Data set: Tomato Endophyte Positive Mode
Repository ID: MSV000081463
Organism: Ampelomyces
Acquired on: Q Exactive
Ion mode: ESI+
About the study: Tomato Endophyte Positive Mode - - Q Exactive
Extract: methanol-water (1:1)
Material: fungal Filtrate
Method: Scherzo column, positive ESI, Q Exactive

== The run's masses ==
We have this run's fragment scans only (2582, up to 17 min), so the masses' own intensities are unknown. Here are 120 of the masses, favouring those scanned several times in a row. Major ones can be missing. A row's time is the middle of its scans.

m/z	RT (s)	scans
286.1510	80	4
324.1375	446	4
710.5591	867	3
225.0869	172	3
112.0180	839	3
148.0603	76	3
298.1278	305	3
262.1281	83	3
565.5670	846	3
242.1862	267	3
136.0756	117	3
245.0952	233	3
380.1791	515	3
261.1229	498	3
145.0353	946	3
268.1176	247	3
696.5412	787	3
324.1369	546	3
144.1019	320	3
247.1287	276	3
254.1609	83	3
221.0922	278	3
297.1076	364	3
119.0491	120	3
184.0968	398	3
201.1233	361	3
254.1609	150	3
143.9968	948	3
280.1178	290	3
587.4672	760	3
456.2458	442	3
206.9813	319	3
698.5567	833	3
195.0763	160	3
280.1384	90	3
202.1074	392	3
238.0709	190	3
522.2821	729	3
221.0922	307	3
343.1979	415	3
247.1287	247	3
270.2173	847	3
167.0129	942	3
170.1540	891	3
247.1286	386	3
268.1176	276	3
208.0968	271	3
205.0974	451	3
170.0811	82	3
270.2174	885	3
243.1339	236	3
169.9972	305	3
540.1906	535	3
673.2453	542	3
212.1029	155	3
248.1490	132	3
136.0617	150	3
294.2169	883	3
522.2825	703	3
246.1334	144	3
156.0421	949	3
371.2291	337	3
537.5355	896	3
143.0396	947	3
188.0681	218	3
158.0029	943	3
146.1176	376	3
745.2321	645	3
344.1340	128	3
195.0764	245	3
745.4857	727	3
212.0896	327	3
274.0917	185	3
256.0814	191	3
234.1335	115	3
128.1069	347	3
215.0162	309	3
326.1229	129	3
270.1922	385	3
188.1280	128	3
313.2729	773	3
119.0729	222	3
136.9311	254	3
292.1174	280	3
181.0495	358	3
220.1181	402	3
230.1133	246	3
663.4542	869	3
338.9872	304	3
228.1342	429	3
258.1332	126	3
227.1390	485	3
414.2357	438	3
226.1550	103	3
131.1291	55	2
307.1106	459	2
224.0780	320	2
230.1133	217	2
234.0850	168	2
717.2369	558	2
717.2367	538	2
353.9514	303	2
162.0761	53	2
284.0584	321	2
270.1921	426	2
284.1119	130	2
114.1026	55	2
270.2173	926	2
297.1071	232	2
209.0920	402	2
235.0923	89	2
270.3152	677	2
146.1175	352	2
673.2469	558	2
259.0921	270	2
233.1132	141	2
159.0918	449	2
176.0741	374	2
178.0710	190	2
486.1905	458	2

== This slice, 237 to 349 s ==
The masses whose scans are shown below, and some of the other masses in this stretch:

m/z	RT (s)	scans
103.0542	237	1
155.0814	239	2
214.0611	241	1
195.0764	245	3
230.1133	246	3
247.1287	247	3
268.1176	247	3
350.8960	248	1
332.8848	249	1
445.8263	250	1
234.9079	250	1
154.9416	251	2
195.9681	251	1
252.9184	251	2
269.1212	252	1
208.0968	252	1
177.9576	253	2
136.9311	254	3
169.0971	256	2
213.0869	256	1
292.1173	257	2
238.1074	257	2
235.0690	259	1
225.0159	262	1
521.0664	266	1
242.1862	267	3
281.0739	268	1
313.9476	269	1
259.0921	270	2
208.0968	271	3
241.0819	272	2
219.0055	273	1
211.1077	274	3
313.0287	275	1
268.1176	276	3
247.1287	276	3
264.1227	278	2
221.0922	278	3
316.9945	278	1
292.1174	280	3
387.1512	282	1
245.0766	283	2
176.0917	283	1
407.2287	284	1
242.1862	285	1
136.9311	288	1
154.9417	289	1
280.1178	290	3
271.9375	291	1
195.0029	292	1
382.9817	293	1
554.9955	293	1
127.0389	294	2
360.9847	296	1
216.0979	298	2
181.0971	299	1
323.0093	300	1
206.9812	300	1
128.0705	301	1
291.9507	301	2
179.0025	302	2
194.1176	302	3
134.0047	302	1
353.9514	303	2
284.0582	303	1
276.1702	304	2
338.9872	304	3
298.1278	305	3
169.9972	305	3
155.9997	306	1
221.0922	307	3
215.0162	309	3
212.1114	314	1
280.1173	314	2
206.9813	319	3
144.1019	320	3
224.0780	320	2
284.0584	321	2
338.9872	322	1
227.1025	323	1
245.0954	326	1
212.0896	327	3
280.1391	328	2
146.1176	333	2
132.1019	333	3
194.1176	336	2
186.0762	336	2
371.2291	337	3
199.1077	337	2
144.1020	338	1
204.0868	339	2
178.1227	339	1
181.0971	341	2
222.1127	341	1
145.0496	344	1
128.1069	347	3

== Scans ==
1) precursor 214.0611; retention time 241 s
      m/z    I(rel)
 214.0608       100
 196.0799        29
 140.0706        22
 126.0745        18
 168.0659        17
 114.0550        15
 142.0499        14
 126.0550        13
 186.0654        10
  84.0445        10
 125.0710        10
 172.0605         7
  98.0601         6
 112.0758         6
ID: Losses from the precursor: CO to 186.0654. Fragments with one fitting formula: 140.0706 C7H10NO2+, 126.0550 C6H8NO2+, 114.0550 C5H8NO2+, 112.0758 C6H10NO+, 98.0601 C5H8NO+, 84.0445 C4H6NO+. Possible markers: 84.0445 (glutamate or glutamine fragment).

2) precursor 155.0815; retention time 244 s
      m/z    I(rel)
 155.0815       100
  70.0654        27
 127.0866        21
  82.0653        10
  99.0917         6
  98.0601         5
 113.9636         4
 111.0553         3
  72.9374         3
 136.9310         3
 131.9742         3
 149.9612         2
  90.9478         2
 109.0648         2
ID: Likely Cyclo-prolylglycine, O=C1NCC(=O)N2CCCC12 or a close isomer (C7H10N2O2, [M+H]+). Class: Carboxylic acids and derivatives.
Ranked candidates for C7H10N2O2 [M+H]+: Cyclo-prolylglycine, O=C1NCC(=O)N2CCCC12 0.39; 3-propylidenepiperazine-2,5-dione, CCC=C1NC(=O)CNC1=O 0.04; other 0.57
Annotated peaks: 70.0654: C4H8N+ (C3H3NO2 lost); 82.0653: C5H8N+ (C2H3NO2 lost); 98.0601: C5H8NO+ (C2H3NO lost); 99.0917: C5H11N2+ (C2O2 lost); 111.0553: C5H7N2O+ (C2H4O lost); 127.0866: C6H11N2O+ (CO lost); 155.0815: C7H11N2O2+ (precursor)

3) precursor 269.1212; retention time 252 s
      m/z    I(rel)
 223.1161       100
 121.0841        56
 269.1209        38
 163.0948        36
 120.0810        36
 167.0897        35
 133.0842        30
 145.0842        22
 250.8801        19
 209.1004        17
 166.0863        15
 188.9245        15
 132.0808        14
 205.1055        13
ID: Losses from the precursor: CH2O2 to 223.1161, C2H4O2 to 209.1004, CH2O2 + H2O to 205.1055.

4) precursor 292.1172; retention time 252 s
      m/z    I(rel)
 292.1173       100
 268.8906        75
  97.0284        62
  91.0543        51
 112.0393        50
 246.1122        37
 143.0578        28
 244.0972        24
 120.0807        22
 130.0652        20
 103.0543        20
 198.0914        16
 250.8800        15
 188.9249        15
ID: Best ion formula, uncertain: C15H18NO5+.
Annotated peaks: 91.0543: C7H7+; 97.0284: C5H5O2+ (C10H13NO3 lost); 103.0543: C8H7+ (C7H11NO5 lost); 112.0393: C5H6NO2+ (C10H12O3 lost); 120.0807: C8H10N+ (C7H8O5 lost); 130.0652: C9H8N+ (C6H10O5 lost); 198.0914: C13H12NO+ (C2H6O4 lost); 244.0972: C14H14NO3+ (CH4O2 lost); 246.1122: C14H16NO3+ (CH2O2 lost); 292.1173: C15H18NO5+ (precursor)

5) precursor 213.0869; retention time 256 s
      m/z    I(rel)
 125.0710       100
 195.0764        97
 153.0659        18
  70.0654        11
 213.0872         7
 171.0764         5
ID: Tentatively O=C(O)CC1NC(=O)C2CCCN2C1=O or a related isomer (C9H12N2O4, [M+H]+).
Annotated peaks: 70.0654: C4H8N+ (C5H5NO4 lost); 125.0710: C6H9N2O+ (C3H4O3 lost); 153.0659: C7H9N2O2+ (C2H4O2 lost); 171.0764: C7H11N2O3+ (C2H2O lost); 195.0764: C9H11N2O3+ (H2O lost); 213.0872: C9H13N2O4+ (precursor)

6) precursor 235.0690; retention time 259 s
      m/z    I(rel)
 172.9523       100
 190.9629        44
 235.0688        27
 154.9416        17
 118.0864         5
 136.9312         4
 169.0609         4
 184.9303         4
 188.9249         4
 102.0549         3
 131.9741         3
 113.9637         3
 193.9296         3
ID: Elutes with scan 5, and together they fit one molecule, C9H12N2O4, as [M+H]+ there and [M+Na]+ here. That would make the ion C9H12N2NaO4+.

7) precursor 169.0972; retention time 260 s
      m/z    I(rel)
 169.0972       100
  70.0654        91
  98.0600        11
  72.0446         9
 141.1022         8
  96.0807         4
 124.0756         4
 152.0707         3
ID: [M+H]+ of C8H12N2O2, probably Cyclo(-Ala-Pro), CC1N=C(O)C2CCCN2C1=O.
Ranked candidates for C8H12N2O2 [M+H]+: Cyclo(-Ala-Pro), CC1N=C(O)C2CCCN2C1=O 0.71; other 0.29
Annotated peaks: 70.0654: C4H8N+ pyrrolinium (proline/pyrrolidine immonium); 72.0446: C3H6NO+ (C5H7NO lost); 96.0807: C6H10N+ (C2H3NO2 lost); 98.0600: C5H8NO+ (C3H5NO lost); 141.1022: C7H13N2O+ (CO lost); 169.0972: C8H13N2O2+ (precursor)

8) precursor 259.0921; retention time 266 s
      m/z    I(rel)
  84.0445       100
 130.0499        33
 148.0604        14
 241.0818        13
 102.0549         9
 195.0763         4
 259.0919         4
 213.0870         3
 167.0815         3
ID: Tentatively Glu-glu, NC(CCC(=O)O)C(=O)NC(CCC(=O)O)C(=O)O or a related isomer (C10H16N2O7, [M+H-H2O]+). Class: Carboxylic acids and derivatives.
Ranked candidates: Glu-glu, NC(CCC(=O)O)C(=O)NC(CCC(=O)O)C(=O)O as [M+H-H2O]+ 0.36; PyroGlu-Glu, O=C(O)CCC(NC(=O)C1CCC(=O)N1)C(=O)O as [M+H]+ 0.17; .gamma.-Glutamyl-L-glutamic Acid, NC(CCC(=O)NC(CCC(=O)O)C(=O)O)C(=O)O as [M+H-H2O]+ 0.08; other 0.39
Annotated peaks: 84.0445: C4H6NO+ (C6H9NO5 lost); 102.0549: C4H8NO2+ (C6H7NO4 lost); 130.0499: C5H8NO3+ (C5H7NO3 lost); 148.0604: C5H10NO4+ (C5H5NO2 lost); 195.0763: C9H11N2O3+ (CH2O2 + H2O lost); 241.0818: C10H13N2O5+ (H2O lost); 259.0919: C10H15N2O6+ (precursor)

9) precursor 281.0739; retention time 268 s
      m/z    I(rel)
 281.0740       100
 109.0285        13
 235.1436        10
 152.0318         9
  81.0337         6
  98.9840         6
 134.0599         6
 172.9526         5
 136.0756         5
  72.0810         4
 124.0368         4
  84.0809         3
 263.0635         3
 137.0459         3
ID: Losses from the precursor: H2O to 263.0635, C5H7NO3 to 152.0318. Fragments with one fitting formula: 137.0459 C5H5N4O+, 109.0285 C6H5O2+, 84.0809 C5H10N+, 81.0337 C5H5O+, 72.0810 C4H10N+. Possible markers: 84.0809 (lysine or pipecolate immonium).

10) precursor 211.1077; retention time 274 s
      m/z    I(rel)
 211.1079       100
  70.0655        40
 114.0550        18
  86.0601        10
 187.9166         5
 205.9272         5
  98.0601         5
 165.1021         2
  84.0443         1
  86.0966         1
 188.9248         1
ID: Tentatively Cyclic-Pro-hyp, O=C1C2CC(O)CN2C(=O)C2CCCN12 or a related isomer (C10H14N2O3, [M+H]+).
Annotated peaks: 70.0655: C4H8N+ (C6H7NO3 lost); 86.0601: C4H8NO+ (C6H7NO2 lost); 98.0601: C5H8NO+ (C5H7NO2 lost); 114.0550: C5H8NO2+ (C5H7NO lost); 165.1021: C9H13N2O+ (CH2O2 lost); 211.1079: C10H15N2O3+ (precursor)

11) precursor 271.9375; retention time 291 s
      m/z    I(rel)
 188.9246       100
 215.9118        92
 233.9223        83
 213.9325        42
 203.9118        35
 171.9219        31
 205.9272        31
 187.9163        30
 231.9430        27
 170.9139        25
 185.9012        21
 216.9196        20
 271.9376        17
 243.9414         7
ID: Likely inorganic or metal-containing ion.

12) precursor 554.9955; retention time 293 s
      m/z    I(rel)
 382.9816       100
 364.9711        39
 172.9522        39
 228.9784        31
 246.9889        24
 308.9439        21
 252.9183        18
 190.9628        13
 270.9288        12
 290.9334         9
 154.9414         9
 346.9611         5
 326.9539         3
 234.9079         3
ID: Likely inorganic or metal-containing ion.

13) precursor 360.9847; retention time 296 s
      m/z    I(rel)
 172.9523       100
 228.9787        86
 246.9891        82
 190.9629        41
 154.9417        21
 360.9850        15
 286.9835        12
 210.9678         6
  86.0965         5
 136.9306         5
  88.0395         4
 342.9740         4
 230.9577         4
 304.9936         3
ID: Losses from the precursor: C2H2O3 to 286.9835. Fragments with one fitting formula: 86.0965 C5H12N+.

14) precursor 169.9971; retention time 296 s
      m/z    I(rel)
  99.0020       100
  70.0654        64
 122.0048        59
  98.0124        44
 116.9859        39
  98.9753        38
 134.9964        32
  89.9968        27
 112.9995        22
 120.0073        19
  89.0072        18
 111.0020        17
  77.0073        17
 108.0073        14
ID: No confident match or formula.

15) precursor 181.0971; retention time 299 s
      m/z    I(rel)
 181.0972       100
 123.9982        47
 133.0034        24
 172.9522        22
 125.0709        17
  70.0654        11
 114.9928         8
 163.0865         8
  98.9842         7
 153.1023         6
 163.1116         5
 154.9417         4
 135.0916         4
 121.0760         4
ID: Best ion formula, uncertain: C9H13N2O2+.

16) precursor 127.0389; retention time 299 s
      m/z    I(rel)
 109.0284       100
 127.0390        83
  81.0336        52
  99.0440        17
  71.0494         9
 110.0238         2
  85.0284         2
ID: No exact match. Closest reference: a known compound, Cc1cc(O)c(C)o1 ([M+H]+ 113.0597), shifted by +13.9793 (+O -H2). (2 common, 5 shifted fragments) Likely C6H6O3, observed as [M+H]+. Suggests CH2 oxidized to a carbonyl. The link is tentative.
Annotated peaks: 71.0494: C4H7O+ (C2O2 lost); 81.0336: C5H5O+ (CH2O2 lost); 85.0284: C4H5O2+ (C2H2O lost); 99.0440: C5H7O2+ (CO lost); 109.0284: C6H5O2+ (H2O lost); 127.0390: C6H7O3+ (precursor)

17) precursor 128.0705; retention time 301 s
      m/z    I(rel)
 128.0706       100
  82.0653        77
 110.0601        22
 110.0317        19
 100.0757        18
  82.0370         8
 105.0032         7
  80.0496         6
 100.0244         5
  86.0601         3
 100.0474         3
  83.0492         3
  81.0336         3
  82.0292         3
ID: Ion formula C6H10NO2+; adduct and structure open.
Annotated peaks: 80.0496: C5H6N+ (CH4O2 lost); 82.0653: C5H8N+ (CH2O2 lost); 86.0601: C4H8NO+ (C2H2O lost); 100.0757: C5H10NO+ (CO lost); 110.0601: C6H8NO+ (H2O lost); 128.0706: C6H10NO2+ (precursor)

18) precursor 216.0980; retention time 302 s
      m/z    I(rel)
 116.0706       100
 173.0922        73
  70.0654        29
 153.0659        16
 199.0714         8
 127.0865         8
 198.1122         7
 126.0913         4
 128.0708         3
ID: Ion C8H14N3O4+, likely [M+H]+ of C8H13N3O4; structure open.
Ranked candidates for C8H13N3O4 [M+H]+: NC(=O)NCC(=O)N1CCCC1C(=O)O (in silico) 0.22; other 0.78
Annotated peaks: 70.0654: C4H8N+ (C4H6N2O4 lost); 116.0706: C5H10NO2+ (C3H4N2O2 lost); 127.0865: C6H11N2O+ (C2H3NO3 lost); 153.0659: C7H9N2O2+ (CH5NO2 lost); 173.0922: C7H13N2O3+ (HNCO lost); 199.0714: C8H11N2O4+ (NH3 lost)

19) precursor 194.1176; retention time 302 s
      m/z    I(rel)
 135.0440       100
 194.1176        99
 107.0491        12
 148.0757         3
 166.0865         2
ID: Ion formula C11H16NO2+; adduct and structure open.
Annotated peaks: 107.0491: C7H7O+ (C4H9NO lost); 135.0440: C8H7O2+ (C3H9N lost); 194.1176: C11H16NO2+ (precursor)

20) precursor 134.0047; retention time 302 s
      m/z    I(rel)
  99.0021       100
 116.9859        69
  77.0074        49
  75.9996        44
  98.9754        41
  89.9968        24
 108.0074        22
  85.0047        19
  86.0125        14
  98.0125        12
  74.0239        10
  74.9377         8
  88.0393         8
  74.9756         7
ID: Unknown.

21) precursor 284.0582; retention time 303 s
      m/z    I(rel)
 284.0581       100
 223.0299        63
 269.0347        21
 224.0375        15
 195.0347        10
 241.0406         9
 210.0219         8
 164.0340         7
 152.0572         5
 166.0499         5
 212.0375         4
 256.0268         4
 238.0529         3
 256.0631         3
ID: C12H14NO5S+ fits the precursor's mass; [M+H]+ of C12H13NO5S. Structure not assigned.
Annotated peaks: 164.0340: C8H6NO3+ (C4H8O2S lost); 166.0499: C8H8NO3+ (C4H6O2S lost); 195.0347: C9H9NO2S+•; 210.0219: C9H8NO3S+ (C3H6O2 lost); 212.0375: C9H10NO3S+ (C3H4O2 lost); 223.0299: C10H9NO3S+•; 224.0375: C10H10NO3S+ (C2H4O2 lost); 238.0529: C11H12NO3S+ (CH2O2 lost); 241.0406: C10H11NO4S+•; 256.0268: C10H10NO5S+ (C2H4 lost); 256.0631: C11H14NO4S+ (CO lost); 269.0347: C11H11NO5S+•; 284.0581: C12H14NO5S+ (precursor)

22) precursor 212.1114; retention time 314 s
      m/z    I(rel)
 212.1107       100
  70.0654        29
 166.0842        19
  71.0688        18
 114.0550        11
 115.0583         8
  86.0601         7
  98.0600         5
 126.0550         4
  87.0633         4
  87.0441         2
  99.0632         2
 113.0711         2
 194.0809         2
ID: Tentatively Cyclic-Pro-hyp, O=C1C2CC(O)CN2C(=O)C2CCCN12 or a related isomer (C10H14N2O3, [M+H]+). What was isolated is the M+1 isotope of that ion.

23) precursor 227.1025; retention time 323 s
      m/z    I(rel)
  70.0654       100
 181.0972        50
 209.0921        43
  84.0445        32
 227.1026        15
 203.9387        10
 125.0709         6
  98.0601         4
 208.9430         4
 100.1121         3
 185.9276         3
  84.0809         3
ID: Tentatively Cyclo(Pro-Glu), O=C(O)CCC1NC(=O)C2CCCN2C1=O or a related isomer (C10H14N2O4, [M+H]+).
Annotated peaks: 70.0654: C4H8N+ (C6H7NO4 lost); 84.0445: C4H6NO+ (C6H9NO3 lost); 98.0601: C5H8NO+ (C5H7NO3 lost); 125.0709: C6H9N2O+ (C4H6O3 lost); 181.0972: C9H13N2O2+ (CH2O2 lost); 209.0921: C10H13N2O3+ (H2O lost); 227.1026: C10H15N2O4+ (precursor)

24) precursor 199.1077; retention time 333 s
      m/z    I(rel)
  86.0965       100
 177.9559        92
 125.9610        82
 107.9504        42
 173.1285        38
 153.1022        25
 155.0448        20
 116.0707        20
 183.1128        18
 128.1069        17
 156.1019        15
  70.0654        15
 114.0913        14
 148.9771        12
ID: Ion formula C9H15N2O3+; adduct and structure open. Much of the strong signal is not assigned to this ion.

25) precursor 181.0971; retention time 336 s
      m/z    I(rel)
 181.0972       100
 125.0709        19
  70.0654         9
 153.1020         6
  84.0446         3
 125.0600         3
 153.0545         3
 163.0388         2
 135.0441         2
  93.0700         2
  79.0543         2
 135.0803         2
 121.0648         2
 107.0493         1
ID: Ion formula C9H13N2O2+; adduct and structure open.
Annotated peaks: 70.0654: C4H8N+ (C5H5NO2 lost); 79.0543: C6H7+ (C3H6N2O2 lost); 84.0446: C4H6NO+ (C5H7NO lost); 93.0700: C7H9+ (C2H4N2O2 lost); 107.0493: C7H7O+ (C2H6N2O lost); 121.0648: C8H9O+ (CH4N2O lost); 125.0600: C7H9O2+ (C2H4N2 lost); 125.0709: C6H9N2O+ (C3H4O lost); 135.0441: C8H7O2+ (CH6N2 lost); 153.1020: C8H13N2O+ (CO lost); 181.0972: C9H13N2O2+ (precursor)

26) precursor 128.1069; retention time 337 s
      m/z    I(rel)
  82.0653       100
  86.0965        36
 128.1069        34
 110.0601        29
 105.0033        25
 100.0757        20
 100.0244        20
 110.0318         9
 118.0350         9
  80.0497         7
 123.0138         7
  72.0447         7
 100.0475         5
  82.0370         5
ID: Ion formula C7H14NO+; adduct and structure open.
Annotated peaks: 72.0447: C3H6NO+ (C4H8 lost); 80.0497: C5H6N+; 82.0653: C5H8N+ (C2H6O lost); 86.0965: C5H12N+ (C2H2O lost); 100.0757: C5H10NO+ (C2H4 lost); 128.1069: C7H14NO+ (precursor)

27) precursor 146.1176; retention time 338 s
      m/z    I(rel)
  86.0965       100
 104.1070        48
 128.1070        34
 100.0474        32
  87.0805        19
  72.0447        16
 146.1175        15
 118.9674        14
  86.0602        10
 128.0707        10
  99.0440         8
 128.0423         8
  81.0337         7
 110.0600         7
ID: Ion formula C7H16NO2+; adduct and structure open.
Annotated peaks: 72.0447: C3H6NO+ (C4H10O lost); 86.0602: C4H8NO+ (C3H8O lost); 86.0965: C5H12N+ (C2H4O2 lost); 87.0805: C5H11O+ (C2H5NO lost); 104.1070: C5H14NO+ (C2H2O lost); 128.1070: C7H14NO+ (H2O lost); 146.1175: C7H16NO2+ (precursor)

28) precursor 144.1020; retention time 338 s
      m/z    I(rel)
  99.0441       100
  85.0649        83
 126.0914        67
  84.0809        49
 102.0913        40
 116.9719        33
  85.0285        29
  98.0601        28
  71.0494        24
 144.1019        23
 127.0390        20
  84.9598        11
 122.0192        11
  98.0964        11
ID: Ion formula C7H14NO2+; adduct and structure open.
Annotated peaks: 71.0494: C4H7O+ (C3H7NO lost); 84.0809: C5H10N+ (C2H4O2 lost); 85.0285: C4H5O2+ (C3H9N lost); 85.0649: C5H9O+ (C2H5NO lost); 98.0601: C5H8NO+ (C2H6O lost); 98.0964: C6H12N+ (CH2O2 lost); 99.0441: C5H7O2+ (C2H7N lost); 102.0913: C5H12NO+ (C2H2O lost); 126.0914: C7H12NO+ (H2O lost); 144.1019: C7H14NO2+ (precursor)

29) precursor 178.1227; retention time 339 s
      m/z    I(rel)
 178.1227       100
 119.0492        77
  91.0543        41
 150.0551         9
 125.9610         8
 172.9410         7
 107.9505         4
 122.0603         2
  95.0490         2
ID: Ion formula C11H16NO+; adduct and structure open.
Ranked candidates for C11H16NO [M]+: [(E)-2-(4-hydroxyphenyl)ethenyl]-trimethylazanium, C[N+](C)(C)C=Cc1ccc(O)cc1 0.12; trimethyl(phenacyl)azanium, C[N+](C)(C)CC(=O)c1ccccc1 0.10; trimethyl-(4-methylbenzoyl)azanium, Cc1ccc(C(=O)[N+](C)(C)C)cc1 0.06; (2-formylphenyl)methyl-trimethylazanium, C[N+](C)(C)Cc1ccccc1C=O 0.05; other 0.67
Annotated peaks: 91.0543: C7H7+ (C4H9NO lost); 119.0492: C8H7O+ (C3H9N lost); 178.1227: C11H16NO+ (precursor)

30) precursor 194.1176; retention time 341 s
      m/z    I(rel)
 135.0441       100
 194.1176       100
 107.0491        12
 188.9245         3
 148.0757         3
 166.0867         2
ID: Ion formula C11H16NO2+; adduct and structure open.
Annotated peaks: 107.0491: C7H7O+ (C4H9NO lost); 135.0441: C8H7O2+ (C3H9N lost); 194.1176: C11H16NO2+ (precursor)

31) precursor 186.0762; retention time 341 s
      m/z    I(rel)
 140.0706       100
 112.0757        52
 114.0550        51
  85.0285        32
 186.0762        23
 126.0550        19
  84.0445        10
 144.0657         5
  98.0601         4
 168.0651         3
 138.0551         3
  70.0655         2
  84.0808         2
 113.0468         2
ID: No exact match. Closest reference: Monomethyl glutaric acid, COC(=O)CCCC(=O)O ([M+H-H2O]+ 129.0546), shifted by +57.0215 (+C2H3NO). (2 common, 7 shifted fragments) That gives C8H12NO4+. The link is tentative.
Annotated peaks: 85.0285: C4H5O2+ (C4H7NO2 lost); 112.0757: C6H10NO+ (C2H2O3 lost); 114.0550: C5H8NO2+ (C3H4O2 lost); 126.0550: C6H8NO2+ (C2H4O2 lost); 138.0551: C7H8NO2+ (CH4O2 lost); 140.0706: C7H10NO2+ (CH2O2 lost); 168.0651: C8H10NO3+ (H2O lost); 186.0762: C8H12NO4+ (precursor)

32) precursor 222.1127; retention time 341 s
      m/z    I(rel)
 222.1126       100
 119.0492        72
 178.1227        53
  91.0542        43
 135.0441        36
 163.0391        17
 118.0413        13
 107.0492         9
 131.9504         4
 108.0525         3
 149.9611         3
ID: Ion formula C12H16NO3+; adduct and structure open.
Annotated peaks: 91.0542: C7H7+ (C5H9NO3 lost); 107.0492: C7H7O+ (C5H9NO2 lost); 118.0413: C8H6O+•; 119.0492: C8H7O+ (C4H9NO2 lost); 135.0441: C8H7O2+ (C4H9NO lost); 163.0391: C9H7O3+ (C3H9N lost); 178.1227: C11H16NO+ (CO2 lost); 222.1126: C12H16NO3+ (precursor)

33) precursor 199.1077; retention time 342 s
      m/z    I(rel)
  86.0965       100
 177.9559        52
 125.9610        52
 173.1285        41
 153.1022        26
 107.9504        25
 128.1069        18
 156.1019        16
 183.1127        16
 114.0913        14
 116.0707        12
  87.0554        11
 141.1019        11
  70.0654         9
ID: Ion formula C9H15N2O3+; adduct and structure open.
Annotated peaks: 70.0654: C4H8N+ (C5H7NO3 lost); 86.0965: C5H12N+ (C4H3NO3 lost); 87.0554: C3H7N2O+ (C6H8O2 lost); 114.0913: C6H12NO+ (C3H3NO2 lost); 116.0707: C5H10NO2+ (C4H5NO lost); 128.1069: C7H14NO+ (C2HNO2 lost); 141.1019: C7H13N2O+ (C2H2O2 lost); 153.1022: C8H13N2O+ (CH2O2 lost); 156.1019: C8H14NO2+ (HNCO lost)

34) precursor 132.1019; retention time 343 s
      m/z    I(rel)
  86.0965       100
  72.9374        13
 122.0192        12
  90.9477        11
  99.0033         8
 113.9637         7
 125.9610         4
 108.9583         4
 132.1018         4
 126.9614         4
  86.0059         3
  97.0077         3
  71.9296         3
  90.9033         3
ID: Ion C6H14NO2+, likely [M+H]+ of C6H13NO2; structure open.
Ranked candidates for C6H13NO2 [M+H]+: Leucine, CC(C)CC(N)C(=O)O 0.14; Isoleucine, CCC(C)C(N)C(=O)O 0.12; Norleucine, CCCCC(N)C(=O)O 0.05; other 0.69
Annotated peaks: 86.0965: C5H12N+ (CH2O2 lost); 132.1018: C6H14NO2+ (precursor)

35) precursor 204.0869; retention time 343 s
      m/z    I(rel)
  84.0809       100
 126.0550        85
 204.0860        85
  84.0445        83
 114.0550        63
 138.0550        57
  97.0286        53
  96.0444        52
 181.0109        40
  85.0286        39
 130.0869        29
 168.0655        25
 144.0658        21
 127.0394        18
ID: Ion formula C8H14NO5+; adduct and structure open.
Annotated peaks: 84.0445: C4H6NO+ (C4H8O4 lost); 84.0809: C5H10N+ (C3H4O5 lost); 85.0286: C4H5O2+ (C4H9NO3 lost); 96.0444: C5H6NO+ (C3H8O4 lost); 97.0286: C5H5O2+ (C3H9NO3 lost); 114.0550: C5H8NO2+ (C3H6O3 lost); 126.0550: C6H8NO2+ (C2H6O3 lost); 127.0394: C6H7O3+ (C2H7NO2 lost); 130.0869: C6H12NO2+ (C2H2O3 lost); 138.0550: C7H8NO2+; 144.0658: C6H10NO3+ (C2H4O2 lost); 168.0655: C8H10NO3+ (2 H2O lost); 204.0860: C8H14NO5+ (precursor)

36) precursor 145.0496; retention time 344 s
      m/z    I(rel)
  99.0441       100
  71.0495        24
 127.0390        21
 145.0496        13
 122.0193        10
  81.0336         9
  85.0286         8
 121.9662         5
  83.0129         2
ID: Ion formula C6H9O4+; adduct and structure open.
Annotated peaks: 71.0495: C4H7O+ (C2H2O3 lost); 81.0336: C5H5O+ (CH2O2 + H2O lost); 85.0286: C4H5O2+ (C2H4O2 lost); 99.0441: C5H7O2+ (CH2O2 lost); 127.0390: C6H7O3+ (H2O lost); 145.0496: C6H9O4+ (precursor)

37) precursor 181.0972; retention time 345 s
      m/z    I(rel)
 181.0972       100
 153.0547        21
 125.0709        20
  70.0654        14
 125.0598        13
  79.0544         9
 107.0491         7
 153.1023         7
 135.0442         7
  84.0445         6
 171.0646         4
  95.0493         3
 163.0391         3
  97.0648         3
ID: Ion formula C9H13N2O2+; adduct and structure open. Possibly formed in the source.
Annotated peaks: 70.0654: C4H8N+ (C5H5NO2 lost); 79.0544: C6H7+ (C3H6N2O2 lost); 84.0445: C4H6NO+ (C5H7NO lost); 95.0493: C6H7O+ (C3H6N2O lost); 97.0648: C6H9O+ (C3H4N2O lost); 107.0491: C7H7O+ (C2H6N2O lost); 125.0598: C7H9O2+ (C2H4N2 lost); 125.0709: C6H9N2O+ (C3H4O lost); 135.0442: C8H7O2+ (CH6N2 lost); 153.1023: C8H13N2O+ (CO lost); 181.0972: C9H13N2O2+ (precursor)

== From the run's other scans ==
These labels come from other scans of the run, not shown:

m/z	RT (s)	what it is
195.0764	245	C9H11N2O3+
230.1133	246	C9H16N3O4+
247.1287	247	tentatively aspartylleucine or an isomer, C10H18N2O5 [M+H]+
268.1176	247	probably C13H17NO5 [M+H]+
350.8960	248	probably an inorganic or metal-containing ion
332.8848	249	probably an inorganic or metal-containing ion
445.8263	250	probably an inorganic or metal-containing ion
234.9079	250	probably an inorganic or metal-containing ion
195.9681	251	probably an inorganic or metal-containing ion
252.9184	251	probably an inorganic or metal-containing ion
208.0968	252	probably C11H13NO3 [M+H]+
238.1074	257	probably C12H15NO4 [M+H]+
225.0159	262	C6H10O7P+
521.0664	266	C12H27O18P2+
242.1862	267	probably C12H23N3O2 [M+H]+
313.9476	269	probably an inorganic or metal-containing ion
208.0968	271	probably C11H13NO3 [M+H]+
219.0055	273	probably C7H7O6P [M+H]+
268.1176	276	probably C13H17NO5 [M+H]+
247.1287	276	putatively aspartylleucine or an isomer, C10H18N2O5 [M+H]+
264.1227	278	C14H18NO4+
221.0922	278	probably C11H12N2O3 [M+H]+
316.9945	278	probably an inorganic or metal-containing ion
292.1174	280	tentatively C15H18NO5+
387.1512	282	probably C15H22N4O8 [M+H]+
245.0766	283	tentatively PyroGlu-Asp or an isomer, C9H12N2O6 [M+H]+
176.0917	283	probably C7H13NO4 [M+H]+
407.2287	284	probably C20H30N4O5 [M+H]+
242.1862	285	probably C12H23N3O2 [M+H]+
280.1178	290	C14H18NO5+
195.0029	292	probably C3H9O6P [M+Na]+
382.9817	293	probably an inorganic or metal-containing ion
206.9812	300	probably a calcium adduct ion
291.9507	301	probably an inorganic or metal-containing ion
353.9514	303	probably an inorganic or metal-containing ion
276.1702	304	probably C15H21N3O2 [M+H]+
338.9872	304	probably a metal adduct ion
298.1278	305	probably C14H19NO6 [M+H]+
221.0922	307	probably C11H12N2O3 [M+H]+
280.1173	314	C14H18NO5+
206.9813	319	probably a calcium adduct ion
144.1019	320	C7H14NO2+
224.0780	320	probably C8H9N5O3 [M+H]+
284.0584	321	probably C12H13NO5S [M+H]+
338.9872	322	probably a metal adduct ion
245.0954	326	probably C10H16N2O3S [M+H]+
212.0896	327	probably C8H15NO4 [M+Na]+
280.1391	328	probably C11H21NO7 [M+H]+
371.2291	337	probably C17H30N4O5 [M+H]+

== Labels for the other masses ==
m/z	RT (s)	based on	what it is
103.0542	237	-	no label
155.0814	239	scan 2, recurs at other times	likely Cyclo-prolylglycine or an isomer, C7H10N2O2 [M+H]+ (perhaps background, or a peak's tail)
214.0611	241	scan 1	no label
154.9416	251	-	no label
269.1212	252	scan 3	no label
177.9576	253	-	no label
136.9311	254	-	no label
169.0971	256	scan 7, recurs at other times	likely Cyclo(-Ala-Pro), C8H12N2O2 [M+H]+ (perhaps background, or a peak's tail)
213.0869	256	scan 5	tentatively O=C(O)CC1NC(=O)C2CCCN2C1=O or an isomer, C9H12N2O4 [M+H]+
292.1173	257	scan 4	tentatively C15H18NO5+
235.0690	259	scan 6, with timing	probably [M+Na]+ of the molecule that gives 213.0869 (tentatively O=C(O)CC1NC(=O)C2CCCN2C1=O or an isomer)
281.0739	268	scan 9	no label
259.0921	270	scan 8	tentatively Glu-glu or an isomer, C10H16N2O7 [M+H-H2O]+
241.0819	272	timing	probably [M+H-2H2O]+ of the molecule that gives 259.0921 (tentatively Glu-glu or an isomer)
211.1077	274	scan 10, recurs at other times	tentatively Cyclic-Pro-hyp or an isomer, C10H14N2O3 [M+H]+ (perhaps background, or a peak's tail)
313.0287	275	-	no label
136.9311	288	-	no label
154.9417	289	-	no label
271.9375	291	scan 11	probably an inorganic or metal-containing ion
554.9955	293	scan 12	probably an inorganic or metal-containing ion
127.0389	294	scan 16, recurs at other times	probably C6H6O3 [M+H]+ (perhaps background, or a peak's tail)
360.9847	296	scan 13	no label
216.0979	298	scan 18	probably C8H13N3O4 [M+H]+
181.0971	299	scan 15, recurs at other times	tentatively C9H13N2O2+ (perhaps background, or a peak's tail)
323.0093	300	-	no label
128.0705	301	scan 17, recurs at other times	C6H10NO2+ (perhaps background, or a peak's tail)
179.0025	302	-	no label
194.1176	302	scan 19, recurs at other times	C11H16NO2+ (perhaps background, or a peak's tail)
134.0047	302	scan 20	no label
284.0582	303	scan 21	probably C12H13NO5S [M+H]+
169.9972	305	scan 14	no label
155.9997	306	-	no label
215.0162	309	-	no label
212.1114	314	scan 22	perhaps an isotope peak of C10H15N2O3+
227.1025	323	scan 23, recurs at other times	tentatively Cyclo(Pro-Glu) or an isomer, C10H14N2O4 [M+H]+ (perhaps background, or a peak's tail)
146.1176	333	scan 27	C7H16NO2+
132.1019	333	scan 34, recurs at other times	probably C6H13NO2 [M+H]+ (perhaps background, or a peak's tail)
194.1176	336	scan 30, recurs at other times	C11H16NO2+ (perhaps background, or a peak's tail)
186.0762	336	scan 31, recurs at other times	C8H12NO4+ (perhaps background, or a peak's tail)
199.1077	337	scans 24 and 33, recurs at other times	probably C9H15N2O3+ (the spectrum may be mixed) (perhaps background, or a peak's tail)
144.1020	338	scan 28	C7H14NO2+
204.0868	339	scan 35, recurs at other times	C8H14NO5+ (perhaps background, or a peak's tail)
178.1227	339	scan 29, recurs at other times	C11H16NO+ (perhaps background, or a peak's tail)
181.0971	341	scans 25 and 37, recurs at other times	C9H13N2O2+ (perhaps background, or a peak's tail)
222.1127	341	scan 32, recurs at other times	C12H16NO3+ (perhaps background, or a peak's tail)
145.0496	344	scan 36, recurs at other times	C6H9O4+ (perhaps background, or a peak's tail)
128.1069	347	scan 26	C7H14NO+

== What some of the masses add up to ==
- At 256 s, 2 masses probably come from one molecule, tentatively O=C(O)CC1NC(=O)C2CCCN2C1=O or an isomer (C9H12N2O4): 213.0869 [M+H]+ and 235.0690 [M+Na]+.
- At 270 s, 2 masses probably come from one molecule, tentatively Glu-glu or an isomer (C10H16N2O7): 259.0921 [M+H-H2O]+ and 241.0819 [M+H-2H2O]+.